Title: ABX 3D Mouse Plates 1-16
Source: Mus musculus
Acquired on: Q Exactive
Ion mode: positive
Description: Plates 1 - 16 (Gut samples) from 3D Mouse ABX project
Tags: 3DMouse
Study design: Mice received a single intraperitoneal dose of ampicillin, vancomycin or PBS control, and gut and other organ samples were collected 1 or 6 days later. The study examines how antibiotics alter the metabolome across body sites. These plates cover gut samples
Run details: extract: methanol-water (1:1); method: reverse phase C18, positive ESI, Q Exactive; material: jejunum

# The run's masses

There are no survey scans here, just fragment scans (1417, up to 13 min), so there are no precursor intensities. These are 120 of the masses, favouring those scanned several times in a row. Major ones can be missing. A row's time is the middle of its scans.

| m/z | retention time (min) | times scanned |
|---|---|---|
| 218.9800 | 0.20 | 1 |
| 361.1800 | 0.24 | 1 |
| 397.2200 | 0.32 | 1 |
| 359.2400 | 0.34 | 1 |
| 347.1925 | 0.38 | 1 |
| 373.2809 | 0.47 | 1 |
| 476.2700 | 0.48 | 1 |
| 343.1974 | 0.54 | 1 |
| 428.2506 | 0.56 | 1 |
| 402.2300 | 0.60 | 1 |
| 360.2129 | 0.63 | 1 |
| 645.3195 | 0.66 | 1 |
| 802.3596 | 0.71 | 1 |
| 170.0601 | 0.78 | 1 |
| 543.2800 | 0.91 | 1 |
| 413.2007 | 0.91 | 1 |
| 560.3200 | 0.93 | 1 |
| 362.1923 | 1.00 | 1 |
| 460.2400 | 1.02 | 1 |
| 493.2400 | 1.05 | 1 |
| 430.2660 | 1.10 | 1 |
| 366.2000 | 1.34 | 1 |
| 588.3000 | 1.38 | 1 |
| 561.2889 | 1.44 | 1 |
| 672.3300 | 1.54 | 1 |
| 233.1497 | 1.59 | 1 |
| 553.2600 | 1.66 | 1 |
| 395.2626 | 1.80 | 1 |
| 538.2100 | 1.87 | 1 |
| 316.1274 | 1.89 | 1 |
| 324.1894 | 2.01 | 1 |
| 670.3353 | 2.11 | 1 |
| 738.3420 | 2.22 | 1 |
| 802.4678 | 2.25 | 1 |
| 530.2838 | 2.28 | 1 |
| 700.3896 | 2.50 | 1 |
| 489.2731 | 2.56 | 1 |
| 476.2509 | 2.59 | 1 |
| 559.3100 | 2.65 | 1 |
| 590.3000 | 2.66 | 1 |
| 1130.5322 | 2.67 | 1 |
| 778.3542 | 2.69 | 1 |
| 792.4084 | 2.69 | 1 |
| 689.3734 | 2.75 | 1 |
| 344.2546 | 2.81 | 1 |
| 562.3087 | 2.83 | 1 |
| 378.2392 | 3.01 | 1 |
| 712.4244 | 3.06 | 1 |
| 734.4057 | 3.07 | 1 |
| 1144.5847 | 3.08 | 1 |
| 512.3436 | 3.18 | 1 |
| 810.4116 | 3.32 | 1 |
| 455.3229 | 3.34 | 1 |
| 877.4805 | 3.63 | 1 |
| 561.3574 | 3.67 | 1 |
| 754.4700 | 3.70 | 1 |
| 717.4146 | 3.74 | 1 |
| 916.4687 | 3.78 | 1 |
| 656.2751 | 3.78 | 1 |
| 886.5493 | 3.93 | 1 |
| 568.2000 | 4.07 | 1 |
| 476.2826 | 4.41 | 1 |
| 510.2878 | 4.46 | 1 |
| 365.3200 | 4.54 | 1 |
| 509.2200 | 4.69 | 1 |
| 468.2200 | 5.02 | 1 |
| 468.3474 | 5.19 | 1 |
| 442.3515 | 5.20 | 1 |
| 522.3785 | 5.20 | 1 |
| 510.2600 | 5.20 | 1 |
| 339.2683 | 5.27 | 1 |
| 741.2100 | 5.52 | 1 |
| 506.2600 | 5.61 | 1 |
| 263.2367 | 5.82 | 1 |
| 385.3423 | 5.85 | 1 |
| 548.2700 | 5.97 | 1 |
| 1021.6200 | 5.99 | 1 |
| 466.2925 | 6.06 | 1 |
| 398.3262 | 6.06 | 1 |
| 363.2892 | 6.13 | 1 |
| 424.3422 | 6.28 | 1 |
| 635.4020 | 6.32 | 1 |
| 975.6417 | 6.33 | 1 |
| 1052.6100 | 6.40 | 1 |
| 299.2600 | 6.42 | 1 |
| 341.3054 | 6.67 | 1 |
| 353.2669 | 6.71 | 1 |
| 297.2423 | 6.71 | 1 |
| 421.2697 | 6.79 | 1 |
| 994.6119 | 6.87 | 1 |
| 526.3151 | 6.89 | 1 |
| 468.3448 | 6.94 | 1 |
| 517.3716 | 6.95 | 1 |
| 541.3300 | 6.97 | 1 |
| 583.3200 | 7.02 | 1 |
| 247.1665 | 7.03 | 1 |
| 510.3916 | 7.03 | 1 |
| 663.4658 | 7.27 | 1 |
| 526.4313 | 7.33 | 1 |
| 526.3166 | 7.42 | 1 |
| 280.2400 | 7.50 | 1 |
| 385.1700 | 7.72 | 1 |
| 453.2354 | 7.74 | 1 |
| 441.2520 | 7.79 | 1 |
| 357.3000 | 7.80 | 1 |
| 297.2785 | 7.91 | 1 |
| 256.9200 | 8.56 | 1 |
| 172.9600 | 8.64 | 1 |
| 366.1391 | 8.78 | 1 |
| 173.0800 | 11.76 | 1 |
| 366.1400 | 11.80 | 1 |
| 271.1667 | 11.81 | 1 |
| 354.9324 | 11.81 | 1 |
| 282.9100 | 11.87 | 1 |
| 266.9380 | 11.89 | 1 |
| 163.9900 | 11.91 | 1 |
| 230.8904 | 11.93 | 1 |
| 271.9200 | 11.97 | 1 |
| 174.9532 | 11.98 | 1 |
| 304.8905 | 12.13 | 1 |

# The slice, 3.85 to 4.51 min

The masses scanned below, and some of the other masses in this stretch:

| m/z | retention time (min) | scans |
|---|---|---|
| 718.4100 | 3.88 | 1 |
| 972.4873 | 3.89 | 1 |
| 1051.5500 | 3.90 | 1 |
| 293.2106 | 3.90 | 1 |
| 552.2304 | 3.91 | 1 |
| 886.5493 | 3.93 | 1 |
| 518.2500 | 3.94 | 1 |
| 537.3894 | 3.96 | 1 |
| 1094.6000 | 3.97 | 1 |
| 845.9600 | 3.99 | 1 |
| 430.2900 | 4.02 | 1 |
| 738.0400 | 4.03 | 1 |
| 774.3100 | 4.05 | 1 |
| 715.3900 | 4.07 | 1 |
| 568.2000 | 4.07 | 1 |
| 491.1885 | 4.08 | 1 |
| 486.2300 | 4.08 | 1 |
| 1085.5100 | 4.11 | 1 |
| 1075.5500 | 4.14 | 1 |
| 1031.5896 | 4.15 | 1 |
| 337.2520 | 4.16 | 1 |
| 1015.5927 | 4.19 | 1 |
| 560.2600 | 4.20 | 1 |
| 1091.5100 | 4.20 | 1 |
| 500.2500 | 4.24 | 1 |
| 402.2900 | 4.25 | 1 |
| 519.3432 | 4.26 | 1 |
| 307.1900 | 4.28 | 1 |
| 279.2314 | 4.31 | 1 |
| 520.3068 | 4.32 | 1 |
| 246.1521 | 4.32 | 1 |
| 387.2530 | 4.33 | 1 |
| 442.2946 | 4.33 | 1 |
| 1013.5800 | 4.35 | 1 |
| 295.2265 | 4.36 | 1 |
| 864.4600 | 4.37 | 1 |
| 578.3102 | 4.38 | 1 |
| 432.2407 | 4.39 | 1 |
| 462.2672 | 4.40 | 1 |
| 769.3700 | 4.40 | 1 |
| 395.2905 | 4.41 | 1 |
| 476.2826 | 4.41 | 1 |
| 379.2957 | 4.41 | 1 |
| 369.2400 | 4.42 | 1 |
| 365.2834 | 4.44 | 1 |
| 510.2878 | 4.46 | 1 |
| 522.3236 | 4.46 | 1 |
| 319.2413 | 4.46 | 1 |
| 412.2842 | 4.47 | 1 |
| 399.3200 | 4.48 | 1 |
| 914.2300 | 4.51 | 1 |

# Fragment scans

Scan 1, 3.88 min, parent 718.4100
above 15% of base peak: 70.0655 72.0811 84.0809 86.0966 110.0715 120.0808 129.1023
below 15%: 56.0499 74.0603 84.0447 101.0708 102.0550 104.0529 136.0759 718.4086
Fragments with one fitting formula: 136.0759 C8H10NO+, 120.0808 C8H10N+, 110.0715 C5H8N3+, 102.0550 C4H8NO2+, 86.0966 C5H12N+, 84.0809 C5H10N+, 84.0447 C4H6NO+, 74.0603 C3H8NO+, 72.0811 C4H10N+, 70.0655 C4H8N+, 56.0499 C3H6N+. Commonly read as 120.0808 (phenylalanine immonium), 110.0715 (histidine immonium), 86.0966 (leucine or isoleucine immonium), though other structures fit. Formula: undetermined. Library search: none.

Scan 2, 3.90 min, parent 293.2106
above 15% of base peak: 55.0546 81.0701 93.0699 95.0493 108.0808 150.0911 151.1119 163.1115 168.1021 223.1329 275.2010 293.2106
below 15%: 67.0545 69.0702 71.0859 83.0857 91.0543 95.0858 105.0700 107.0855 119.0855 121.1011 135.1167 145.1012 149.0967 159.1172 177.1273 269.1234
Composition C18H29O3+; not identified further.
Annotated peaks: 293.2106 precursor; 275.2010 C18H27O2+ (H2O lost); 223.1329 C13H19O3+ (C5H10 lost); 177.1273 C12H17O+; 163.1115 C11H15O+; 159.1172 C12H15+; 151.1119 C10H15O+; 149.0967 C10H13O+; 145.1012 C11H13+; 135.1167 C10H15+; 121.1011 C9H13+; 119.0855 C9H11+; 107.0855 C8H11+; 105.0700 C8H9+; 95.0858 C7H11+; 95.0493 C6H7O+; 93.0699 C7H9+; 91.0543 C7H7+; 83.0857 C6H11+; 81.0701 C6H9+; 71.0859 C5H11+; 69.0702 C5H9+; 67.0545 C5H7+; 55.0546 C4H7+

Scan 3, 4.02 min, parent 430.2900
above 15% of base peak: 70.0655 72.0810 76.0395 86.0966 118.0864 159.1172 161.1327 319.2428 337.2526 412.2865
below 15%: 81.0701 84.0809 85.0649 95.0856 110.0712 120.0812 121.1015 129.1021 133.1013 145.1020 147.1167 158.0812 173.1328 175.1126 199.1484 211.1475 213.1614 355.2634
Fragments with one fitting formula: 173.1328 C13H17+, 161.1327 C12H17+, 159.1172 C12H15+, 158.0812 C7H12NO3+, 147.1167 C11H15+, 133.1013 C10H13+, 121.1015 C9H13+, 120.0812 C8H10N+, 118.0864 C5H12NO2+, 110.0712 C5H8N3+, 95.0856 C7H11+, 86.0966 C5H12N+, 85.0649 C5H9O+, 84.0809 C5H10N+, 81.0701 C6H9+, 76.0395 C2H6NO2+, 72.0810 C4H10N+, 70.0655 C4H8N+. Commonly read as 86.0966 (leucine or isoleucine immonium), 70.0655 (proline immonium), though other structures fit. Formula: undetermined. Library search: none.

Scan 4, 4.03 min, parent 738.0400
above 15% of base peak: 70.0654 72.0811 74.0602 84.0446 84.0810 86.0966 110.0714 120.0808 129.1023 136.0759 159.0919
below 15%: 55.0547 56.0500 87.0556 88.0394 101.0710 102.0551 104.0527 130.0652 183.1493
Fragments with one fitting formula: 159.0919 C10H11N2+, 136.0759 C8H10NO+, 130.0652 C9H8N+, 120.0808 C8H10N+, 110.0714 C5H8N3+, 102.0551 C4H8NO2+, 101.0710 C4H9N2O+, 88.0394 C3H6NO2+, 86.0966 C5H12N+, 84.0810 C5H10N+, 84.0446 C4H6NO+, 74.0602 C3H8NO+, 72.0811 C4H10N+, 70.0654 C4H8N+, 56.0500 C3H6N+, 55.0547 C4H7+. Commonly read as 159.0919 (tryptophan immonium), 136.0759 (tyrosine immonium), 120.0808 (phenylalanine immonium), though other structures fit. Formula: undetermined. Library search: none.

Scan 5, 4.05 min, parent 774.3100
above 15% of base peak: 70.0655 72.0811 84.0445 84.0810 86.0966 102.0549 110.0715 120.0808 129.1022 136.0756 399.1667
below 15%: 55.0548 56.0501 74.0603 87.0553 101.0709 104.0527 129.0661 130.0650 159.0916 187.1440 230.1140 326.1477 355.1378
Fragments with one fitting formula: 159.0916 C10H11N2+, 136.0756 C8H10NO+, 120.0808 C8H10N+, 110.0715 C5H8N3+, 102.0549 C4H8NO2+, 101.0709 C4H9N2O+, 86.0966 C5H12N+, 84.0810 C5H10N+, 84.0445 C4H6NO+, 74.0603 C3H8NO+, 72.0811 C4H10N+, 70.0655 C4H8N+, 56.0501 C3H6N+, 55.0548 C4H7+. Commonly read as 136.0756 (tyrosine immonium), 120.0808 (phenylalanine immonium), 110.0715 (histidine immonium), though other structures fit. Formula: undetermined. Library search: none.

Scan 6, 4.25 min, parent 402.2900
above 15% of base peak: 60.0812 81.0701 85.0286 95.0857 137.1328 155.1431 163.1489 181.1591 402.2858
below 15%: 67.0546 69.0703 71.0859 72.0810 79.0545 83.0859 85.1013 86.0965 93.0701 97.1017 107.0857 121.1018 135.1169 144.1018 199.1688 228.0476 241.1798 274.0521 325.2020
Fragments with one fitting formula: 163.1489 C12H19+, 155.1431 C10H19O+, 144.1018 C7H14NO2+, 137.1328 C10H17+, 135.1169 C10H15+, 121.1018 C9H13+, 107.0857 C8H11+, 97.1017 C7H13+, 95.0857 C7H11+, 93.0701 C7H9+, 86.0965 C5H12N+, 85.1013 C6H13+, 85.0286 C4H5O2+, 83.0859 C6H11+, 81.0701 C6H9+, 79.0545 C6H7+, 72.0810 C4H10N+, 71.0859 C5H11+, 69.0703 C5H9+, 67.0546 C5H7+, 60.0812 C3H10N+. Commonly read as 86.0965 (leucine or isoleucine immonium), 85.0286 (the acylcarnitine marker), though other structures fit. Formula: undetermined. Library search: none.

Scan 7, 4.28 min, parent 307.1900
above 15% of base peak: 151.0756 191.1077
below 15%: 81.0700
[M+H]+ of C18H26O4; best candidate, uncertain: 5'-Carboxy-gamma-chromanol, Cc1c(O)cc2c(c1C)OC(C)(CCCC(C)C(=O)O)CC2.
Annotated peaks: 191.1077 C12H15O2+; 151.0756 C9H11O2+; 81.0700 C6H9+
Chance of each structure for C18H26O4 [M+H]+: 5'-Carboxy-gamma-chromanol, Cc1c(O)cc2c(c1C)OC(C)(CCCC(C)C(=O)O)CC2, p=0.67; something else, p=0.33

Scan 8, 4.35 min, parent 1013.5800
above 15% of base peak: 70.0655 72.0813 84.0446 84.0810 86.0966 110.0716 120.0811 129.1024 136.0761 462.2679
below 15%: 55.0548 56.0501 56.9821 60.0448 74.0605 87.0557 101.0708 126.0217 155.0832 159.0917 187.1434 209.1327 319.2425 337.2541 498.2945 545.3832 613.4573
Composition C52H89N2O13S2+; not identified further. Another ion of the same compound would help confirm this.
Annotated peaks: 462.2679 C26H40NO4S+; 337.2541 C24H33O+; 187.1434 C9H19N2O2+; 159.0917 C10H11N2+; 136.0761 C8H10NO+; 126.0217 C2H8NO3S+; 120.0811 C8H10N+; 101.0708 C4H9N2O+; 87.0557 C3H7N2O+; 86.0966 C5H12N+; 84.0810 C5H10N+; 84.0446 C4H6NO+; 74.0605 C3H8NO+; 72.0813 C4H10N+; 70.0655 C4H8N+; 60.0448 C2H6NO+; 56.0501 C3H6N+; 55.0548 C4H7+

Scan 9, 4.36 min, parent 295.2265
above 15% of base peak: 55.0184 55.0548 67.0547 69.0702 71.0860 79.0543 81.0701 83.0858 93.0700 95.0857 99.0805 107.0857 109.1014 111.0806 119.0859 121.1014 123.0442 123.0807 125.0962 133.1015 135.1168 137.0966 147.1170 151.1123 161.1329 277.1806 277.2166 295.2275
Composition C18H31O3+; not identified further.
Annotated peaks: 295.2275 precursor; 277.2166 C18H29O2+ (H2O lost); 161.1329 C12H17+; 151.1123 C10H15O+; 147.1170 C11H15+; 137.0966 C9H13O+; 135.1168 C10H15+; 133.1015 C10H13+; 125.0962 C8H13O+; 123.0807 C8H11O+; 123.0442 C7H7O2+; 121.1014 C9H13+; 119.0859 C9H11+; 111.0806 C7H11O+; 109.1014 C8H13+; 107.0857 C8H11+; 99.0805 C6H11O+; 95.0857 C7H11+; 93.0700 C7H9+; 83.0858 C6H11+; 81.0701 C6H9+; 79.0543 C6H7+; 71.0860 C5H11+; 69.0702 C5H9+; 67.0547 C5H7+; 55.0548 C4H7+; 55.0184 C3H3O+

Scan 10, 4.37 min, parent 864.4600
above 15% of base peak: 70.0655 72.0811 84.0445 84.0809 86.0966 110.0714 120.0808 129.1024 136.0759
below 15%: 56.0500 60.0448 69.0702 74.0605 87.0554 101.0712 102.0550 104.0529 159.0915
Fragments with one fitting formula: 159.0915 C10H11N2+, 136.0759 C8H10NO+, 120.0808 C8H10N+, 110.0714 C5H8N3+, 102.0550 C4H8NO2+, 101.0712 C4H9N2O+, 86.0966 C5H12N+, 84.0809 C5H10N+, 84.0445 C4H6NO+, 74.0605 C3H8NO+, 72.0811 C4H10N+, 70.0655 C4H8N+, 60.0448 C2H6NO+, 56.0500 C3H6N+. Commonly read as 136.0759 (tyrosine immonium), 120.0808 (phenylalanine immonium), 110.0714 (histidine immonium), though other structures fit. Formula: undetermined. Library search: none.

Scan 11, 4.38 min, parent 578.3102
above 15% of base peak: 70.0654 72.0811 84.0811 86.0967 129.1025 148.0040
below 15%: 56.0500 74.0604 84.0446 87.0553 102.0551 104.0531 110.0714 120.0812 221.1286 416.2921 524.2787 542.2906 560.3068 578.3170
Best ion formula, uncertain: C29H49NNaO7S+. A better scan would help confirm this.
Annotated peaks: 578.3170 precursor; 120.0812 C8H10N+; 104.0531 C4H10NS+; 102.0551 C4H8NO2+; 86.0967 C5H12N+; 84.0811 C5H10N+; 84.0446 C4H6NO+; 74.0604 C3H8NO+; 72.0811 C4H10N+; 70.0654 C4H8N+; 56.0500 C3H6N+

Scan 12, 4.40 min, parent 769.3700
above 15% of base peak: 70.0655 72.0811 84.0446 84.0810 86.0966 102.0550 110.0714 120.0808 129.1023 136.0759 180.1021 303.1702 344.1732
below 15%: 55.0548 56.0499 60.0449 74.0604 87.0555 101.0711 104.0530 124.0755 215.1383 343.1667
Fragments with one fitting formula: 136.0759 C8H10NO+, 124.0755 C7H10NO+, 120.0808 C8H10N+, 110.0714 C5H8N3+, 102.0550 C4H8NO2+, 101.0711 C4H9N2O+, 87.0555 C3H7N2O+, 86.0966 C5H12N+, 84.0810 C5H10N+, 84.0446 C4H6NO+, 74.0604 C3H8NO+, 72.0811 C4H10N+, 70.0655 C4H8N+, 56.0499 C3H6N+. Commonly read as 136.0759 (tyrosine immonium), 120.0808 (phenylalanine immonium), 110.0714 (histidine immonium), though other structures fit. Formula: undetermined. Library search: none.

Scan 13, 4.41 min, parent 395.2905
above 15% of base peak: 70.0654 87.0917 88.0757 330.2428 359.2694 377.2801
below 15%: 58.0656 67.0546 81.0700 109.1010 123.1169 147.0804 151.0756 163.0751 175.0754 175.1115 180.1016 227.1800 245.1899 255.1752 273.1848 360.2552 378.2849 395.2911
Ion C22H39N2O4+, likely [M+H]+ of C22H38N2O4; structure open.
Annotated peaks: 395.2911 precursor; 377.2801 C22H37N2O3+ (H2O lost); 359.2694 C22H35N2O2+ (2 H2O lost); 330.2428 C21H32NO2+; 245.1899 C17H25O+; 180.1016 C10H14NO2+; 175.1115 C12H15O+; 175.0754 C11H11O2+; 163.0751 C10H11O2+; 151.0756 C9H11O2+; 147.0804 C10H11O+; 123.1169 C9H15+; 109.1010 C8H13+; 88.0757 C4H10NO+; 87.0917 C4H11N2+; 81.0700 C6H9+; 70.0654 C4H8N+; 67.0546 C5H7+; 58.0656 C3H8N+

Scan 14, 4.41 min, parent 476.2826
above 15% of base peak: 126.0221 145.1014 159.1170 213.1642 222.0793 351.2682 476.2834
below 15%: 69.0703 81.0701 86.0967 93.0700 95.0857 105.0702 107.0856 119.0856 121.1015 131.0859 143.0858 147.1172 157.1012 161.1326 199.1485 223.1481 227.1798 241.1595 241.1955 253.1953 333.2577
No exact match. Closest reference: (((7a,12b)-7,12-dihydroxy-24-oxocholan-24-yl)amino)ethanesulfonic acid, CC(CCC(=O)NCCS(=O)(=O)O)C1CCC2C3C(O)CC4CCCCC4(C)C3CC(O)C12C ([M+H-2H2O]+ 464.2829), shifted by +12.0000 (+C). Ion formula C27H42NO4S+. The scaffold is a hypothesis.
Annotated peaks: 476.2834 precursor; 351.2682 C25H35O+; 333.2577 C25H33+; 241.1955 C18H25+; 241.1595 C17H21O+; 227.1798 C17H23+; 223.1481 C17H19+; 213.1642 C16H21+; 199.1485 C15H19+; 161.1326 C12H17+; 159.1170 C12H15+; 157.1012 C12H13+; 147.1172 C11H15+; 145.1014 C11H13+; 143.0858 C11H11+; 131.0859 C10H11+; 126.0221 C2H8NO3S+; 121.1015 C9H13+; 119.0856 C9H11+; 107.0856 C8H11+; 105.0702 C8H9+; 95.0857 C7H11+; 93.0700 C7H9+; 81.0701 C6H9+; 69.0703 C5H9+

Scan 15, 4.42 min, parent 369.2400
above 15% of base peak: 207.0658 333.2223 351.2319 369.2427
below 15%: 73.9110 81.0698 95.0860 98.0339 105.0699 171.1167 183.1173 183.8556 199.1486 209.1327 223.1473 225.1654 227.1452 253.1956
Best ion formula, uncertain: C24H33O3+.
Annotated peaks: 369.2427 precursor; 351.2319 C24H31O2+ (H2O lost); 333.2223 C24H29O+ (2 H2O lost); 253.1956 C19H25+; 209.1327 C16H17+; 199.1486 C15H19+; 183.1173 C14H15+; 171.1167 C13H15+; 105.0699 C8H9+; 95.0860 C7H11+; 81.0698 C6H9+

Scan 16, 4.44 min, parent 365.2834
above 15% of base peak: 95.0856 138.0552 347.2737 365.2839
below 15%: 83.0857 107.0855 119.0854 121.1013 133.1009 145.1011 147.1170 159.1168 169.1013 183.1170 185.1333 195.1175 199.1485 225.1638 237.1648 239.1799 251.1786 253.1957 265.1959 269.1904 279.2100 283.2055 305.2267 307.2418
Best ion formula, uncertain: C26H37O+.
Annotated peaks: 365.2839 precursor; 347.2737 C26H35+ (H2O lost); 307.2418 C23H31+ (C3H6O lost); 305.2267 C23H29+ (C3H8O lost); 283.2055 C20H27O+ (C6H10 lost); 279.2100 C21H27+ (C5H10O lost); 269.1904 C19H25O+ (C7H12 lost); 265.1959 C20H25+; 253.1957 C19H25+; 251.1786 C19H23+; 239.1799 C18H23+; 237.1648 C18H21+; 225.1638 C17H21+; 199.1485 C15H19+; 195.1175 C15H15+; 185.1333 C14H17+; 183.1170 C14H15+; 169.1013 C13H13+; 159.1168 C12H15+; 147.1170 C11H15+; 145.1011 C11H13+; 133.1009 C10H13+; 121.1013 C9H13+; 119.0854 C9H11+; 107.0855 C8H11+; 95.0856 C7H11+; 83.0857 C6H11+
Chance of each structure: C=C(C)C1CCC23CC=CC4C(C5(O)CCCC5)CCC42C=CC(C)=C3C1 as [M+H]+, p=0.06; CC(=O)CCCC(C)C1CCC2C3=CC=C4CC(O)CC(O)C4(C)C3CCC21C as [M+H-2H2O]+, p=0.04; something else, p=0.90

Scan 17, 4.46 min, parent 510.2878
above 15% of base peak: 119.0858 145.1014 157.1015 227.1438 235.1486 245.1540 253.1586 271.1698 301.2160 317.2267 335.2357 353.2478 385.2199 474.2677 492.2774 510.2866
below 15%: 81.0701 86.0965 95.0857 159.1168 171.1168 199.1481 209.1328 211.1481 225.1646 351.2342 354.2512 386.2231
Precursor ion composition C27H44NO6S+; no structure assigned.
Annotated peaks: 510.2866 precursor; 492.2774 C27H42NO5S+ (H2O lost); 474.2677 C27H40NO4S+ (2 H2O lost); 385.2199 C24H33O2S+; 353.2478 C24H33O2+; 351.2342 C21H35O2S+; 317.2267 C24H29+; 301.2160 C20H29O2+; 271.1698 C18H23O2+; 253.1586 C18H21O+; 245.1540 C16H21O2+; 235.1486 C18H19+; 227.1438 C16H19O+; 225.1646 C17H21+; 211.1481 C16H19+; 209.1328 C16H17+; 199.1481 C15H19+; 171.1168 C13H15+; 159.1168 C12H15+; 157.1015 C12H13+; 145.1014 C11H13+; 119.0858 C9H11+; 95.0857 C7H11+; 86.0965 C5H12N+; 81.0701 C6H9+

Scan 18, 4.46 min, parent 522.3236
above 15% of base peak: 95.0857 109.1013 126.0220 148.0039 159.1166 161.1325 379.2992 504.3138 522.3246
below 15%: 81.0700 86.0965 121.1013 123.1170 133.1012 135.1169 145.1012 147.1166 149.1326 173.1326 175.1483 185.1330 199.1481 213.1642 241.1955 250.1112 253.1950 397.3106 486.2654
Composition C29H48NO5S+; not identified further. Likely class: Steroids and steroid derivatives. A better scan would help confirm this.
Annotated peaks: 522.3246 precursor; 504.3138 C29H46NO4S+ (H2O lost); 397.3106 C27H41O2+; 379.2992 C27H39O+; 253.1950 C19H25+; 250.1112 C10H20NO4S+; 241.1955 C18H25+; 213.1642 C16H21+; 199.1481 C15H19+; 185.1330 C14H17+; 175.1483 C13H19+; 173.1326 C13H17+; 161.1325 C12H17+; 159.1166 C12H15+; 149.1326 C11H17+; 147.1166 C11H15+; 145.1012 C11H13+; 135.1169 C10H15+; 133.1012 C10H13+; 126.0220 C2H8NO3S+; 123.1170 C9H15+; 121.1013 C9H13+; 109.1013 C8H13+; 95.0857 C7H11+; 86.0965 C5H12N+; 81.0700 C6H9+

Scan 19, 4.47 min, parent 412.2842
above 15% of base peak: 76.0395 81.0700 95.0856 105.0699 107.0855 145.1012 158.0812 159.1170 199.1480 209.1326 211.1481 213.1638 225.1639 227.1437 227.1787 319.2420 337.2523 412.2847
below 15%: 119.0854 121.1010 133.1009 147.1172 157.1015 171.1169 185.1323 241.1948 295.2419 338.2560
Composition C26H38NO3+; not identified further. Likely class: Steroids and steroid derivatives.
Annotated peaks: 412.2847 precursor; 337.2523 C24H33O+ (C2H5NO2 lost); 319.2420 C24H31+ (C2H7NO3 lost); 295.2419 C22H31+; 241.1948 C18H25+; 227.1787 C17H23+; 227.1437 C16H19O+; 225.1639 C17H21+; 213.1638 C16H21+; 211.1481 C16H19+; 209.1326 C16H17+; 199.1480 C15H19+; 185.1323 C14H17+; 171.1169 C13H15+; 159.1170 C12H15+; 158.0812 C7H12NO3+; 157.1015 C12H13+; 147.1172 C11H15+; 145.1012 C11H13+; 133.1009 C10H13+; 121.1010 C9H13+; 119.0854 C9H11+; 107.0855 C8H11+; 105.0699 C8H9+; 95.0856 C7H11+; 81.0700 C6H9+; 76.0395 C2H6NO2+

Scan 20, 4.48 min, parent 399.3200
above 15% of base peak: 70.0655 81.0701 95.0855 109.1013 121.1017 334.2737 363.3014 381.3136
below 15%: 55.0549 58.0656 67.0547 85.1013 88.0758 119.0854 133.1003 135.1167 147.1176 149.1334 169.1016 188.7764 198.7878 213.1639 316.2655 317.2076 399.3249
Ion C22H43N2O4+, likely [M+H]+ of C22H42N2O4; structure open.
Annotated peaks: 399.3249 precursor; 363.3014 C22H39N2O2+ (2 H2O lost); 334.2737 C21H36NO2+; 213.1639 C16H21+; 169.1016 C13H13+; 149.1334 C11H17+; 147.1176 C11H15+; 135.1167 C10H15+; 121.1017 C9H13+; 119.0854 C9H11+; 109.1013 C8H13+; 95.0855 C7H11+; 88.0758 C4H10NO+; 85.1013 C6H13+; 81.0701 C6H9+; 70.0655 C4H8N+; 67.0547 C5H7+; 58.0656 C3H8N+; 55.0549 C4H7+

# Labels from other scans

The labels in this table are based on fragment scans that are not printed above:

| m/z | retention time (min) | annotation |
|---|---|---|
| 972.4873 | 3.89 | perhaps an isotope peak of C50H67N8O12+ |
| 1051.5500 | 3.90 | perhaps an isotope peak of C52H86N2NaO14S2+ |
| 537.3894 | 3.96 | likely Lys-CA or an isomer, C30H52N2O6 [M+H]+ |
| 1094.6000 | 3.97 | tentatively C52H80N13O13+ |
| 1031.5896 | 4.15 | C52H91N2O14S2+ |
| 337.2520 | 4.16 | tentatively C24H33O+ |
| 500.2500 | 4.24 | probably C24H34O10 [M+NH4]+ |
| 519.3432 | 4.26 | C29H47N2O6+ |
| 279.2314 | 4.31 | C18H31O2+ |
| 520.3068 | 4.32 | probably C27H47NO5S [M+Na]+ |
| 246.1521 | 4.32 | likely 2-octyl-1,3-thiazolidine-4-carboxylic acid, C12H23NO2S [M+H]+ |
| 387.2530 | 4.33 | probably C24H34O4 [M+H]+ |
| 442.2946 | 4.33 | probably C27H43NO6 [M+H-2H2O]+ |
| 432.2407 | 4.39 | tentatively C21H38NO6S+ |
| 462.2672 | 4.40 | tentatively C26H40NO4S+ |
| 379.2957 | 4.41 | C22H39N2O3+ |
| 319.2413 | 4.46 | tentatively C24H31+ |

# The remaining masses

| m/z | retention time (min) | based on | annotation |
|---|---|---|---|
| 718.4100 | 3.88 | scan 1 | unlabelled |
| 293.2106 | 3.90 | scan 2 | C18H29O3+ |
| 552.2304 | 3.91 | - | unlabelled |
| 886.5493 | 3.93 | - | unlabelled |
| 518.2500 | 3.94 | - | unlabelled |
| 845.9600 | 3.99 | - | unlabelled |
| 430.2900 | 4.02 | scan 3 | unlabelled |
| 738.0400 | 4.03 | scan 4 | unlabelled |
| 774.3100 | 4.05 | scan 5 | unlabelled |
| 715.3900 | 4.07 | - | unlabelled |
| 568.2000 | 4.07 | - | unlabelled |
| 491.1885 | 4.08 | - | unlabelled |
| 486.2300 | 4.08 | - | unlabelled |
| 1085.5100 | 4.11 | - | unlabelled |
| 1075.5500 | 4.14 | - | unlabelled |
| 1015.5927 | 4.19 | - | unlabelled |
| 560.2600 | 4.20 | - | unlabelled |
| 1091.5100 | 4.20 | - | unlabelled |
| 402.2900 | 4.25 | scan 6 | unlabelled |
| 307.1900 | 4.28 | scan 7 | tentatively 5'-Carboxy-gamma-chromanol, C18H26O4 [M+H]+ |
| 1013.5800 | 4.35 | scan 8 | probably C52H89N2O13S2+ |
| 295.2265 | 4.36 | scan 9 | C18H31O3+ |
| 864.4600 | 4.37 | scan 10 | unlabelled |
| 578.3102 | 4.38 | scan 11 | tentatively C29H49NNaO7S+ |
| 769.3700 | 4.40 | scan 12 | unlabelled |
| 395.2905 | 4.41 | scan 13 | probably C22H38N2O4 [M+H]+ |
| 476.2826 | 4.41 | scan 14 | C27H42NO4S+ |
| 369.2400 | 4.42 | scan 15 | tentatively C24H33O3+ |
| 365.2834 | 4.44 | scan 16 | tentatively C26H37O+ |
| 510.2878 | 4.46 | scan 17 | C27H44NO6S+ |
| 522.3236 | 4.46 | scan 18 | probably C29H48NO5S+ |
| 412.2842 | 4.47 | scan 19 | C26H38NO3+ |
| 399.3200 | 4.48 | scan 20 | probably C22H42N2O4 [M+H]+ |
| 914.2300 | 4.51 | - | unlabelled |